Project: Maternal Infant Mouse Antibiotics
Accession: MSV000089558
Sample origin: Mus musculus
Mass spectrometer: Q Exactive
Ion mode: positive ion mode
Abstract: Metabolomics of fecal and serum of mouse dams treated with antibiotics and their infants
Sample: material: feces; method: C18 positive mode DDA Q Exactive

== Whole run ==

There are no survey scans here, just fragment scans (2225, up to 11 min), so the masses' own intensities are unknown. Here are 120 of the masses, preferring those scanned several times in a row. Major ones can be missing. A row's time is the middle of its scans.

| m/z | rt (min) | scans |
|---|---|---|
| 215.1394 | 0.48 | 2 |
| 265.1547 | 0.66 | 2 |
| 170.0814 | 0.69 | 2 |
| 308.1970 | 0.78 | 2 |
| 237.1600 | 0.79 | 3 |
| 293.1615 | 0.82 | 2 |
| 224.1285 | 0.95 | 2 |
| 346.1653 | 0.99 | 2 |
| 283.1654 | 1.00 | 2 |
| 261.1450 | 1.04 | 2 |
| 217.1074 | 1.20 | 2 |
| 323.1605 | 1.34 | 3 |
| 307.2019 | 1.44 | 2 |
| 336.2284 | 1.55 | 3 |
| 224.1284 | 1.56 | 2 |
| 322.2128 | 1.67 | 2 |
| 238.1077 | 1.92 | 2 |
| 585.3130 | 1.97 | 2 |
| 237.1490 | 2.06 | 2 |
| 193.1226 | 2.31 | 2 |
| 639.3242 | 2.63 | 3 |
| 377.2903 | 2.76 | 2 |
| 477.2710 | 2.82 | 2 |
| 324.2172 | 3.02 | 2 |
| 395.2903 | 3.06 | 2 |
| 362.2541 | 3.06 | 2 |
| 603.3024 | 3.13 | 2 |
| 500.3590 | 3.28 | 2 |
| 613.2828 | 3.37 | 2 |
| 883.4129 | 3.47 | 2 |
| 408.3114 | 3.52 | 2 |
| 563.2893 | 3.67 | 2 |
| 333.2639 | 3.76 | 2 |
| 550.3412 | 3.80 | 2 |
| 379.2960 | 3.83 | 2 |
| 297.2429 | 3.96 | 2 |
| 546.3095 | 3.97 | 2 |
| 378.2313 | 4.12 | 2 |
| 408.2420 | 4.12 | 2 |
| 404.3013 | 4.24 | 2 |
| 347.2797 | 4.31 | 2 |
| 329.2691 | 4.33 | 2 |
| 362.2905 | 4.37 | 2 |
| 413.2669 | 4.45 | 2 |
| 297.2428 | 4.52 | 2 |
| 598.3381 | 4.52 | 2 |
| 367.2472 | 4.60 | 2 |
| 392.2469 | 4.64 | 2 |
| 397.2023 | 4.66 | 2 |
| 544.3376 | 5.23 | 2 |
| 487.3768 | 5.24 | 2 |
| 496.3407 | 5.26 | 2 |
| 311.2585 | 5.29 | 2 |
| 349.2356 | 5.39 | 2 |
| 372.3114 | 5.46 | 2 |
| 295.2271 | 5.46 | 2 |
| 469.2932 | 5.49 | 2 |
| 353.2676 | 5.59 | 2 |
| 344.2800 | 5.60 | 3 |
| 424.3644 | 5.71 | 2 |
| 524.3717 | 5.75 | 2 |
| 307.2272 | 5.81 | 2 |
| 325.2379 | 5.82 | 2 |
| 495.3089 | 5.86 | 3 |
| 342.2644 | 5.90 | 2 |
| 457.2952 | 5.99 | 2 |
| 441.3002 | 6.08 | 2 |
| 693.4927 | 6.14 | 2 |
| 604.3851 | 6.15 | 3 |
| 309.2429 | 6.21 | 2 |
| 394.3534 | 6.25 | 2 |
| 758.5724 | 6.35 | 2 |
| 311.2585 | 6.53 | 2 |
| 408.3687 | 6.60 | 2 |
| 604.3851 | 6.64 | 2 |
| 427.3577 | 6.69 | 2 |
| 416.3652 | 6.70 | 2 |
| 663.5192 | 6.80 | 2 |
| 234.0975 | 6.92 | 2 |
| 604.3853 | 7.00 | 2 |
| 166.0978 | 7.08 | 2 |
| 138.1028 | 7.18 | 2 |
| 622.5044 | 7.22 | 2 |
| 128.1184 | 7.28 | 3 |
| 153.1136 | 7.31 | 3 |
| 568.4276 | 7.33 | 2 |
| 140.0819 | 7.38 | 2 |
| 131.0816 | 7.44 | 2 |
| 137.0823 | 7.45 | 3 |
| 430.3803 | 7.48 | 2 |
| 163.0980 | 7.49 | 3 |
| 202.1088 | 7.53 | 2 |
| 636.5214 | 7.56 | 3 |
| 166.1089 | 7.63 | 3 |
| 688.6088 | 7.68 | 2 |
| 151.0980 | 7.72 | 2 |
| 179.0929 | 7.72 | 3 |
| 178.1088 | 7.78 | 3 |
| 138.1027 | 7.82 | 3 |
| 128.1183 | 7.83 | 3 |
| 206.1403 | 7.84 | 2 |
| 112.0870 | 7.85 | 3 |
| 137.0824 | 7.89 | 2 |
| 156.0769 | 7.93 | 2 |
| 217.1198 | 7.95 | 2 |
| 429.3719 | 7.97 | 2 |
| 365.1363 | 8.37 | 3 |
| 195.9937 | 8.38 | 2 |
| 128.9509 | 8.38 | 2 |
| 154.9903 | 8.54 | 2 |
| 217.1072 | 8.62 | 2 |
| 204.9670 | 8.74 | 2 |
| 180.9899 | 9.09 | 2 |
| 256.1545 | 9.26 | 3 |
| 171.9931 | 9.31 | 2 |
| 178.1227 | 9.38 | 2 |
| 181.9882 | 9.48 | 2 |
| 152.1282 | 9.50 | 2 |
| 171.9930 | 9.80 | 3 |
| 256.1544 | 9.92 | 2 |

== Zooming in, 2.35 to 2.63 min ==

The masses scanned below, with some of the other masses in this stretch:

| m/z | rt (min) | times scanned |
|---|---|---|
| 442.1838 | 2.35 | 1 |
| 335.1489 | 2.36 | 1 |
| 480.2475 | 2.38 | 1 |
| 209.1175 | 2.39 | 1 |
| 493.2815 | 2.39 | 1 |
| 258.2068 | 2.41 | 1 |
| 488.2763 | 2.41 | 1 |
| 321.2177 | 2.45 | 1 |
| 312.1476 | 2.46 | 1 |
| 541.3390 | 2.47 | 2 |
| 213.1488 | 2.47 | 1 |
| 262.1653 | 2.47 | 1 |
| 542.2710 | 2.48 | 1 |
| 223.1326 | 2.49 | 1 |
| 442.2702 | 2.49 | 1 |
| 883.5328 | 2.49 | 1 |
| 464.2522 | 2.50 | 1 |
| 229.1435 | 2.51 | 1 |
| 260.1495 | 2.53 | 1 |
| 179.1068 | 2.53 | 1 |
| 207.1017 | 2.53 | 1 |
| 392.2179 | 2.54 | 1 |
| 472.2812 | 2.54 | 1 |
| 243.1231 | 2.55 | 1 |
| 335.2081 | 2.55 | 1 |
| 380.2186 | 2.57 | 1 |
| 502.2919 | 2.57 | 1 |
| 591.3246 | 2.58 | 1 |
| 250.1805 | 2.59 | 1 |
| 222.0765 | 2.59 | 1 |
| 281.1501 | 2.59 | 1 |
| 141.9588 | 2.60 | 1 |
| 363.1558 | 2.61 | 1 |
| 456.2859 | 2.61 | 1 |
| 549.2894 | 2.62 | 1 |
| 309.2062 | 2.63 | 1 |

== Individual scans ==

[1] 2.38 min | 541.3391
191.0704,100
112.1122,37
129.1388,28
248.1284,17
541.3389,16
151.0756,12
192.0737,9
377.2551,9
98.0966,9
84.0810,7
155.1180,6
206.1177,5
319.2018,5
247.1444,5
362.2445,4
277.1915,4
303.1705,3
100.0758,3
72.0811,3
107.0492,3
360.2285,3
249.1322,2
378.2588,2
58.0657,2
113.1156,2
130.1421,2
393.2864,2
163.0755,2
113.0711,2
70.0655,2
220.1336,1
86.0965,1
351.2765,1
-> C30H45N4O5+; most likely C30H44N4O5 as [M+H]+. No structure assigned.
Fragment ions:
  541.3389 C30H45N4O5+ (precursor)
  377.2551 C20H33N4O3+
  362.2445 C20H32N3O3+
  319.2018 C18H27N2O3+
  248.1284 C14H18NO3+
  247.1444 C14H19N2O2+
  206.1177 C12H16NO2+
  191.0704 C11H11O3+
  155.1180 C8H15N2O+
  151.0756 C9H11O2+
  129.1388 C7H17N2+
  112.1122 C7H14N+
  98.0966 C6H12N+
  84.0810 C5H10N+

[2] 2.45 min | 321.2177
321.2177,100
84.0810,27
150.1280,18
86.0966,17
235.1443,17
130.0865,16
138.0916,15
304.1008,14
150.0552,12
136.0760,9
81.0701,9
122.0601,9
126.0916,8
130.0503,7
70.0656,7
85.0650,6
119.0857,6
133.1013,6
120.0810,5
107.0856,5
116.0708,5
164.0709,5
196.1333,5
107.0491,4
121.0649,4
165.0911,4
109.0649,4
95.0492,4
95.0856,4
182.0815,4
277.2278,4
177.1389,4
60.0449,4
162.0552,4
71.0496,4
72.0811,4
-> Formula candidates: C18H29N2O3+ 0.74. The first would be C18H28N2O3 as [M+H]+. Under C18H29N2O3+: assigned product ions: 277.2278 C17H29N2O+, 235.1443 C13H19N2O2+, 196.1333 C11H18NO2+, 182.0815 C9H12NO3+, 177.1389 C11H17N2+, 165.0911 C10H13O2+, 164.0709 C9H10NO2+, 162.0552 C9H8NO2+, 150.1280 C10H16N+, 150.0552 C8H8NO2+, 138.0916 C8H12NO+, 136.0760 C8H10NO+, 133.1013 C10H13+, 130.0865 C6H12NO2+, 130.0503 C5H8NO3+, 126.0916 C7H12NO+, 122.0601 C7H8NO+, 121.0649 C8H9O+, 120.0810 C8H10N+, 119.0857 C9H11+, 116.0708 C5H10NO2+, 109.0649 C7H9O+, 107.0856 C8H11+, 107.0491 C7H7O+, 95.0856 C7H11+, 95.0492 C6H7O+, 86.0966 C5H12N+, 85.0650 C5H9O+, 84.0810 C5H10N+, 81.0701 C6H9+, 72.0811 C4H10N+, 71.0496 C4H7O+, 70.0656 C4H8N+, 60.0449 C2H6NO+. Mass differences fit CO2 to 277.2278.

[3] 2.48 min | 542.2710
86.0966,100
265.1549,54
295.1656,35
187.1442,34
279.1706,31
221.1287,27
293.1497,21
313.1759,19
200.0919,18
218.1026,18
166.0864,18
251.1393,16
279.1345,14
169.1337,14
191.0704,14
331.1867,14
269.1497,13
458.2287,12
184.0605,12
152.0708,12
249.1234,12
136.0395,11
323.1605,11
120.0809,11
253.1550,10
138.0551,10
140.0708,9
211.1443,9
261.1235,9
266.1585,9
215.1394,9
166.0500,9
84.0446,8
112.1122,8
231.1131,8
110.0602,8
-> C25H40N3O10+; most likely C25H39N3O10 as [M+H]+. No structure assigned. Likely class: Carboxylic acids and derivatives.
Fragment ions:
  458.2287 C24H32N3O6+
  331.1867 C15H27N2O6+
  323.1605 C16H23N2O5+
  313.1759 C15H25N2O5+
  295.1656 C15H23N2O4+
  293.1497 C15H21N2O4+
  279.1706 C15H23N2O3+
  279.1345 C14H19N2O4+
  269.1497 C13H21N2O4+
  265.1549 C14H21N2O3+
  261.1235 C14H17N2O3+
  253.1550 C13H21N2O3+
  251.1393 C13H19N2O3+
  249.1234 C13H17N2O3+
  231.1131 C13H15N2O2+
  221.1287 C12H17N2O2+
  218.1026 C9H16NO5+
  215.1394 C10H19N2O3+
  211.1443 C11H19N2O2+
  200.0919 C9H14NO4+
  191.0704 C11H11O3+
  187.1442 C9H19N2O2+
  184.0605 C8H10NO4+
  169.1337 C9H17N2O+
  166.0864 C9H12NO2+
  166.0500 C8H8NO3+
  152.0708 C8H10NO2+
  140.0708 C7H10NO2+
  138.0551 C7H8NO2+
  136.0395 C7H6NO2+
  120.0809 C8H10N+
  112.1122 C7H14N+
  110.0602 C6H8NO+
  86.0966 C5H12N+
  84.0446 C4H6NO+
Possible structures for C25H39N3O10 [M+H]+ (probability):
  CC(C)CC(NC(=O)C(NCC(=O)C(O)C(O)C(O)CO)C(C)O)C(=O)NC(Cc1ccccc1)C(=O)O (in silico), p=0.16
  CCC(C)C(NC(=O)C(NCC(=O)C(O)C(O)C(O)CO)C(C)O)C(=O)NC(Cc1ccccc1)C(=O)O (in silico), p=0.03
  not listed, p=0.81

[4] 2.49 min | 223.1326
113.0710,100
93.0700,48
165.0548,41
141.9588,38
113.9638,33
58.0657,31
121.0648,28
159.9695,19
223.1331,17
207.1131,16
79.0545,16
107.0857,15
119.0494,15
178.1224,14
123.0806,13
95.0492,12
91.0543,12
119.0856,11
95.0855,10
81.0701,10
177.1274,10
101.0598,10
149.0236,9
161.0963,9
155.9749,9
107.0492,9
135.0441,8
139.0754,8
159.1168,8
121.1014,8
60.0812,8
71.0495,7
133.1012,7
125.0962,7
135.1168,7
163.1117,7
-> C13H19O3+; most likely C13H18O3 as [M+H]+. No structure assigned.

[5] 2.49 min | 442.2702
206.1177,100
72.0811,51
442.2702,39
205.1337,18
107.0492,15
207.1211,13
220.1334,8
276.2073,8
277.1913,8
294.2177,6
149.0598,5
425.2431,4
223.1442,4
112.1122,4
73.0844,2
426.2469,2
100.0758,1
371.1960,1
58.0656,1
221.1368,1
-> Composition C25H36N3O4+; not identified further. Likely class: Phenols.
Fragment ions:
  442.2702 C25H36N3O4+ (precursor)
  294.2177 C16H28N3O2+
  277.1913 C16H25N2O2+
  276.2073 C16H26N3O+
  220.1334 C13H18NO2+
  206.1177 C12H16NO2+
  205.1337 C12H17N2O+
  149.0598 C9H9O2+
  107.0492 C7H7O+
  72.0811 C4H10N+

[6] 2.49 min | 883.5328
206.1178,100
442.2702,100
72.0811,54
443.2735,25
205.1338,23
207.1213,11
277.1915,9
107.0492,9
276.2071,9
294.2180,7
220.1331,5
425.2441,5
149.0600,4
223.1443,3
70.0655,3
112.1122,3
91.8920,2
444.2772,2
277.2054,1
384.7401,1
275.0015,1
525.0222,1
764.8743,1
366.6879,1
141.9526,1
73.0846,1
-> Composition C50H71N6O8+; not identified further.
Fragment ions:
  442.2702 C25H36N3O4+
  425.2441 C25H33N2O4+
  294.2180 C16H28N3O2+
  277.1915 C16H25N2O2+
  276.2071 C16H26N3O+
  220.1331 C13H18NO2+
  206.1178 C12H16NO2+
  205.1338 C12H17N2O+
  149.0600 C9H9O2+
  107.0492 C7H7O+
  72.0811 C4H10N+

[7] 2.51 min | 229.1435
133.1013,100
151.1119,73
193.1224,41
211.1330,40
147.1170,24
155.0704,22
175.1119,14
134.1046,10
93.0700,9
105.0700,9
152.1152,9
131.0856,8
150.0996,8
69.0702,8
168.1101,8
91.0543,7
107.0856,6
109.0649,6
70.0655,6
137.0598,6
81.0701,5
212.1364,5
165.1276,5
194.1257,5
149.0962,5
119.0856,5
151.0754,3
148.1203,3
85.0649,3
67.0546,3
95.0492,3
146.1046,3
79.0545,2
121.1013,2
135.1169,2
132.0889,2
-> C12H21O4+; most likely C12H20O4 as [M+H]+. No structure assigned.
Fragment ions:
  211.1330 C12H19O3+ (loss of H2O)
  193.1224 C12H17O2+ (loss of 2 H2O)
  175.1119 C12H15O+ (loss of 3 H2O)
  165.1276 C11H17O+ (loss of CH2O2 + H2O)
  155.0704 C8H11O3+ (loss of C4H10O)
  151.1119 C10H15O+ (loss of C2H6O3)
  149.0962 C10H13O+
  147.1170 C11H15+
  133.1013 C10H13+
  131.0856 C10H11+
  119.0856 C9H11+
  109.0649 C7H9O+
  107.0856 C8H11+
  105.0700 C8H9+
  93.0700 C7H9+
  91.0543 C7H7+
  81.0701 C6H9+
  69.0702 C5H9+
Possible structures for C12H20O4 [M+H]+ (probability):
  11-hydroxy-9,10-dihydrojasmonic acid, CC(O)CCCC1C(=O)CCC1CC(=O)O, p=0.07
  12-hydroxy-9,10-dihydrojasmonic acid, O=C(O)CC1CCC(=O)C1CCCCCO, p=0.06
  CCC(O)CCC1C(=O)CCC1CC(=O)O (in silico), p=0.03
  not listed, p=0.84

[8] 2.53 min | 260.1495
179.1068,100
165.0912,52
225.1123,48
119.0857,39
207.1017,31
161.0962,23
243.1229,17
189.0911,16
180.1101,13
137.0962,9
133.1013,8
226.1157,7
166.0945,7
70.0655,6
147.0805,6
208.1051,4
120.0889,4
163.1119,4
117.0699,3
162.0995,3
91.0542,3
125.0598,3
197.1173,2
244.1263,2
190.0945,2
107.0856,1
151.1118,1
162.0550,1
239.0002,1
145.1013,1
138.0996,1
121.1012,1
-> Composition C12H22NO5+; not identified further.
Fragment ions:
  243.1229 C12H19O5+ (loss of NH3)
  225.1123 C12H17O4+ (loss of H2O + NH3)
  207.1017 C12H15O3+ (loss of 2 H2O + NH3)
  189.0911 C12H13O2+
  179.1068 C11H15O2+
  165.0912 C10H13O2+
  161.0962 C11H13O+
  147.0805 C10H11O+
  137.0962 C9H13O+
  133.1013 C10H13+
  119.0857 C9H11+

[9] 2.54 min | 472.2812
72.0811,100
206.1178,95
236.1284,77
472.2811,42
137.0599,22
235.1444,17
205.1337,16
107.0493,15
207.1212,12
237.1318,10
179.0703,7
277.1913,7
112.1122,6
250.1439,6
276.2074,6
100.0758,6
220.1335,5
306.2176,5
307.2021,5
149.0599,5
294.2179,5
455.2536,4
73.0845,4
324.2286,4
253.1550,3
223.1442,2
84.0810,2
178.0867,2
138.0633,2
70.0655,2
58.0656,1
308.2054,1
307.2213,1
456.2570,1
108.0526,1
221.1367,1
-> C26H38N3O5+; most likely C26H37N3O5 as [M+H]+. No structure assigned.
Fragment ions:
  472.2811 C26H38N3O5+ (precursor)
  455.2536 C26H35N2O5+ (loss of NH3)
  307.2021 C17H27N2O3+
  306.2176 C17H28N3O2+
  294.2179 C16H28N3O2+
  277.1913 C16H25N2O2+
  276.2074 C16H26N3O+
  250.1439 C14H20NO3+
  236.1284 C13H18NO3+
  235.1444 C13H19N2O2+
  220.1335 C13H18NO2+
  206.1178 C12H16NO2+
  205.1337 C12H17N2O+
  179.0703 C10H11O3+
  149.0599 C9H9O2+
  137.0599 C8H9O2+
  112.1122 C7H14N+
  107.0493 C7H7O+
  100.0758 C5H10NO+
  72.0811 C4H10N+
Possible structures for C26H37N3O5 [M+H]+ (probability):
  COc1cc(CCC(=O)NCCCN(CCCCN)C(=O)CCc2ccc(O)cc2)ccc1O (in silico), p=0.12
  COc1cc(CCC(=O)N(CCCCN)CCCNC(=O)CCc2ccc(O)cc2)ccc1O (in silico), p=0.05
  not listed, p=0.83

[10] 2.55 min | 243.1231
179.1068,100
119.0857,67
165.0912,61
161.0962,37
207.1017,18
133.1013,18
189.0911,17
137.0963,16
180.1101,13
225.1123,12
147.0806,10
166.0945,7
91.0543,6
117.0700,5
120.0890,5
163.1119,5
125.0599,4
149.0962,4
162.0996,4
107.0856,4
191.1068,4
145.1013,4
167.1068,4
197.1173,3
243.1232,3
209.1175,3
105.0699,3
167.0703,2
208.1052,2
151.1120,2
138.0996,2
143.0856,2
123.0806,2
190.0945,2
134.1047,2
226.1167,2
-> Composition C12H19O5+; not identified further.
Fragment ions:
  243.1232 C12H19O5+ (precursor)
  225.1123 C12H17O4+ (loss of H2O)
  207.1017 C12H15O3+ (loss of 2 H2O)
  189.0911 C12H13O2+ (loss of 3 H2O)
  179.1068 C11H15O2+ (loss of CH2O2 + H2O)
  165.0912 C10H13O2+ (loss of C2H6O3)
  163.1119 C11H15O+ (loss of CH4O4)
  161.0962 C11H13O+
  149.0962 C10H13O+ (loss of C2H6O4)
  147.0806 C10H11O+
  137.0963 C9H13O+
  133.1013 C10H13+
  125.0599 C7H9O2+
  119.0857 C9H11+
  117.0700 C9H9+
  91.0543 C7H7+

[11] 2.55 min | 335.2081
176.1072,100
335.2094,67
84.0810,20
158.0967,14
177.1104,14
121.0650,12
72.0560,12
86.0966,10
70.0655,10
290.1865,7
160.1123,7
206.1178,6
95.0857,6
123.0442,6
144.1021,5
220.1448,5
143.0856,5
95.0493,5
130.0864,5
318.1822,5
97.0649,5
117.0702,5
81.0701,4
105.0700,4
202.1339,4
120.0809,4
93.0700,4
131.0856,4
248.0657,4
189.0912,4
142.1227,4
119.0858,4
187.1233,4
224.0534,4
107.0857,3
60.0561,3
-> Best ion formula, uncertain: C17H27N4O3+.
Fragment ions:
  335.2094 C17H27N4O3+ (precursor)
  318.1822 C17H24N3O3+ (loss of NH3)
  290.1865 C16H24N3O2+ (loss of CH3NO)
  220.1448 C12H18N3O+
  206.1178 C12H16NO2+
  202.1339 C12H16N3+
  176.1072 C11H14NO+
  160.1123 C11H14N+
  158.0967 C11H12N+
  144.1021 C7H14NO2+
  143.0856 C11H11+
  131.0856 C10H11+
  130.0864 C6H12NO2+
  123.0442 C7H7O2+
  121.0650 C8H9O+
  120.0809 C8H10N+
  117.0702 C9H9+
  105.0700 C8H9+
  97.0649 C6H9O+
  95.0857 C7H11+
  95.0493 C6H7O+
  93.0700 C7H9+
  86.0966 C5H12N+
  84.0810 C5H10N+
  81.0701 C6H9+
  70.0655 C4H8N+

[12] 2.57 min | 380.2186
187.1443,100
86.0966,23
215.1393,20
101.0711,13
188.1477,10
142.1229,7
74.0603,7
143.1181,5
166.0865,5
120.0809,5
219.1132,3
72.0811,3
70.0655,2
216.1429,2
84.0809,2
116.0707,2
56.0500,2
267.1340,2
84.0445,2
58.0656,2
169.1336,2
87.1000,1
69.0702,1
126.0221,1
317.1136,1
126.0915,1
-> C19H30N3O5+; most likely C19H29N3O5 as [M+H]+. No structure assigned.
Fragment ions:
  215.1393 C10H19N2O3+
  187.1443 C9H19N2O2+
  166.0865 C9H12NO2+
  143.1181 C7H15N2O+
  142.1229 C8H16NO+
  120.0809 C8H10N+
  101.0711 C4H9N2O+
  86.0966 C5H12N+
  74.0603 C3H8NO+
Possible structures for C19H29N3O5 [M+H]+ (probability):
  Thr-Ile-Phe, CCC(C)C(NC(=O)C(N)C(C)O)C(=O)NC(Cc1ccccc1)C(=O)O, p=0.44
  Thr-Leu-Phe, CC(C)CC(NC(=O)C(N)C(C)O)C(=O)NC(Cc1ccccc1)C(=O)O, p=0.07
  not listed, p=0.49

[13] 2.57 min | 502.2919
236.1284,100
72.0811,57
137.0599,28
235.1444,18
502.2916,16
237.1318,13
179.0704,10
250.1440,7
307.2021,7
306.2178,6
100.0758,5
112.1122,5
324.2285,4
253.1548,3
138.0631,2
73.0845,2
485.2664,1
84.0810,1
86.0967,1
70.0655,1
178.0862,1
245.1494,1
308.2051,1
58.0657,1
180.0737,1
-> C27H40N3O6+; most likely C27H39N3O6 as [M+H]+. No structure assigned.
Fragment ions:
  502.2916 C27H40N3O6+ (precursor)
  307.2021 C17H27N2O3+
  306.2178 C17H28N3O2+
  250.1440 C14H20NO3+
  236.1284 C13H18NO3+
  235.1444 C13H19N2O2+
  179.0704 C10H11O3+
  137.0599 C8H9O2+
  112.1122 C7H14N+
  100.0758 C5H10NO+
  72.0811 C4H10N+
Possible structures for C27H39N3O6 [M+H]+ (probability):
  COc1cc(CCC(=O)NCCCCNCCCNC(=O)CCc2ccc(O)c(OC)c2)ccc1O (in silico), p=0.16
  COc1ccc(CCC(=O)NCCCCNCCCNC(=O)CCc2ccc(OC)c(O)c2)cc1O (in silico), p=0.03
  not listed, p=0.81

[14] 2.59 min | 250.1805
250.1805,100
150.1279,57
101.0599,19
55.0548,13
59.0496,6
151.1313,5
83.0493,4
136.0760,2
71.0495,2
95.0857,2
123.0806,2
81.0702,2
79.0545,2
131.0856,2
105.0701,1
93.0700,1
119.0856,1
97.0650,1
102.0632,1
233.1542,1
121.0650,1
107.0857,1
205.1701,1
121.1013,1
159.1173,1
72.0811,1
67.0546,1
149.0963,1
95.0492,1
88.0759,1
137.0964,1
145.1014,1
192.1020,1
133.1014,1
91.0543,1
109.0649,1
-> Composition C15H24NO2+; not identified further.
Fragment ions:
  250.1805 C15H24NO2+ (precursor)
  150.1279 C10H16N+
  136.0760 C8H10NO+
  101.0599 C5H9O2+
  83.0493 C5H7O+
  71.0495 C4H7O+
  59.0496 C3H7O+
  55.0548 C4H7+

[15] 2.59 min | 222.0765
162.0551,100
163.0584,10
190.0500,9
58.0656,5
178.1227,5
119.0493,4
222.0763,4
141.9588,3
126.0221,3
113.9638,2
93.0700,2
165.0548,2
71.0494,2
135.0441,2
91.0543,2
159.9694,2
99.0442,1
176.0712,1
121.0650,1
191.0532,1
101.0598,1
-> C11H12NO4+; most likely C11H11NO4 as [M+H]+. No structure assigned.
Fragment ions:
  222.0763 C11H12NO4+ (precursor)
  190.0500 C10H8NO3+ (loss of CH4O)
  162.0551 C9H8NO2+ (loss of C2H4O2)
  119.0493 C8H7O+
  58.0656 C3H8N+
Possible structures for C11H11NO4 [M+H]+ (probability):
  Methyl 5-hydroxyoxindole-3-acetate, COC(=O)CC1C(=O)Nc2ccc(O)cc21, p=0.12
  not listed, p=0.88

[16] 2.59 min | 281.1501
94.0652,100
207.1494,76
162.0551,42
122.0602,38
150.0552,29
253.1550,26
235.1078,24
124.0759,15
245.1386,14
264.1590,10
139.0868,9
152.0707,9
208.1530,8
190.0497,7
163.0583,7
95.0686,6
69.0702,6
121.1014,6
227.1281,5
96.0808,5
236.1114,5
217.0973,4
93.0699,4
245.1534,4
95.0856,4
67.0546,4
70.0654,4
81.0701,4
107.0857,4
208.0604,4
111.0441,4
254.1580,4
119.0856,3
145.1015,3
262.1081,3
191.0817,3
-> Composition C14H21N2O4+; not identified further. Another ion of the same compound would help confirm this.
Fragment ions:
  253.1550 C13H21N2O3+ (loss of CO)
  235.1078 C12H15N2O3+ (loss of C2H6O)
  227.1281 C12H19O4+ (loss of C2H2N2)
  217.0973 C12H13N2O2+
  207.1494 C12H19N2O+ (loss of C2H2O3)
  162.0551 C9H8NO2+
  152.0707 C8H10NO2+
  150.0552 C8H8NO2+
  139.0868 C7H11N2O+
  124.0759 C7H10NO+
  122.0602 C7H8NO+
  96.0808 C6H10N+
  94.0652 C6H8N+
  93.0699 C7H9+
  69.0702 C5H9+

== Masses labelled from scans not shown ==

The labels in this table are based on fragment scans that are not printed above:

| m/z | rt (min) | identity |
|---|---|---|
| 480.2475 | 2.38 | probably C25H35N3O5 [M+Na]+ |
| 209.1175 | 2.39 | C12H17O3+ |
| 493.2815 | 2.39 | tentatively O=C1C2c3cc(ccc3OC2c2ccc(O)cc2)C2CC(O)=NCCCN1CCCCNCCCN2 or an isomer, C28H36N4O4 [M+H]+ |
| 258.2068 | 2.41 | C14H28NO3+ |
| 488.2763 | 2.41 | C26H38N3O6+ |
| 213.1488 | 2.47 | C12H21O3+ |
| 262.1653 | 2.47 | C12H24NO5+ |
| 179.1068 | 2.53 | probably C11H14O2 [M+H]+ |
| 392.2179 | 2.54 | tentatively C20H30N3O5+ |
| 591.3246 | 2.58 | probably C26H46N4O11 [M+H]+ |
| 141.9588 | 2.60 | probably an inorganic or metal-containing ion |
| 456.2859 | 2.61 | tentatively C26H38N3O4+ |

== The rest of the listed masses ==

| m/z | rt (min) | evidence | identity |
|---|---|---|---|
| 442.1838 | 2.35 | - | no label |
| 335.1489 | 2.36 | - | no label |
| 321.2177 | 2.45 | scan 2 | no label |
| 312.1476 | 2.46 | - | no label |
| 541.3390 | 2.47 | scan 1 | probably C30H44N4O5 [M+H]+ |
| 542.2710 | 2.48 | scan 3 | probably C25H39N3O10 [M+H]+ |
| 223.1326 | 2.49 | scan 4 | probably C13H18O3 [M+H]+ |
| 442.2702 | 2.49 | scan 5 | C25H36N3O4+ |
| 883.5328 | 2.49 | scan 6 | C50H71N6O8+ |
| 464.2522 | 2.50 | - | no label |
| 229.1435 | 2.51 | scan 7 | probably C12H20O4 [M+H]+ |
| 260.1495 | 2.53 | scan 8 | C12H22NO5+ |
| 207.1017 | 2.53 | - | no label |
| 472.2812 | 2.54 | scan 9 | probably C26H37N3O5 [M+H]+ |
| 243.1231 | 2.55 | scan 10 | C12H19O5+ |
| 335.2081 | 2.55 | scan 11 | tentatively C17H27N4O3+ |
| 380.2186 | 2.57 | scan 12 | probably C19H29N3O5 [M+H]+ |
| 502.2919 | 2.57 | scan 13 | probably C27H39N3O6 [M+H]+ |
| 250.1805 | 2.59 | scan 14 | C15H24NO2+ |
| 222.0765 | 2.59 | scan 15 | probably C11H11NO4 [M+H]+ |
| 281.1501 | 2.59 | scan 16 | probably C14H21N2O4+ |
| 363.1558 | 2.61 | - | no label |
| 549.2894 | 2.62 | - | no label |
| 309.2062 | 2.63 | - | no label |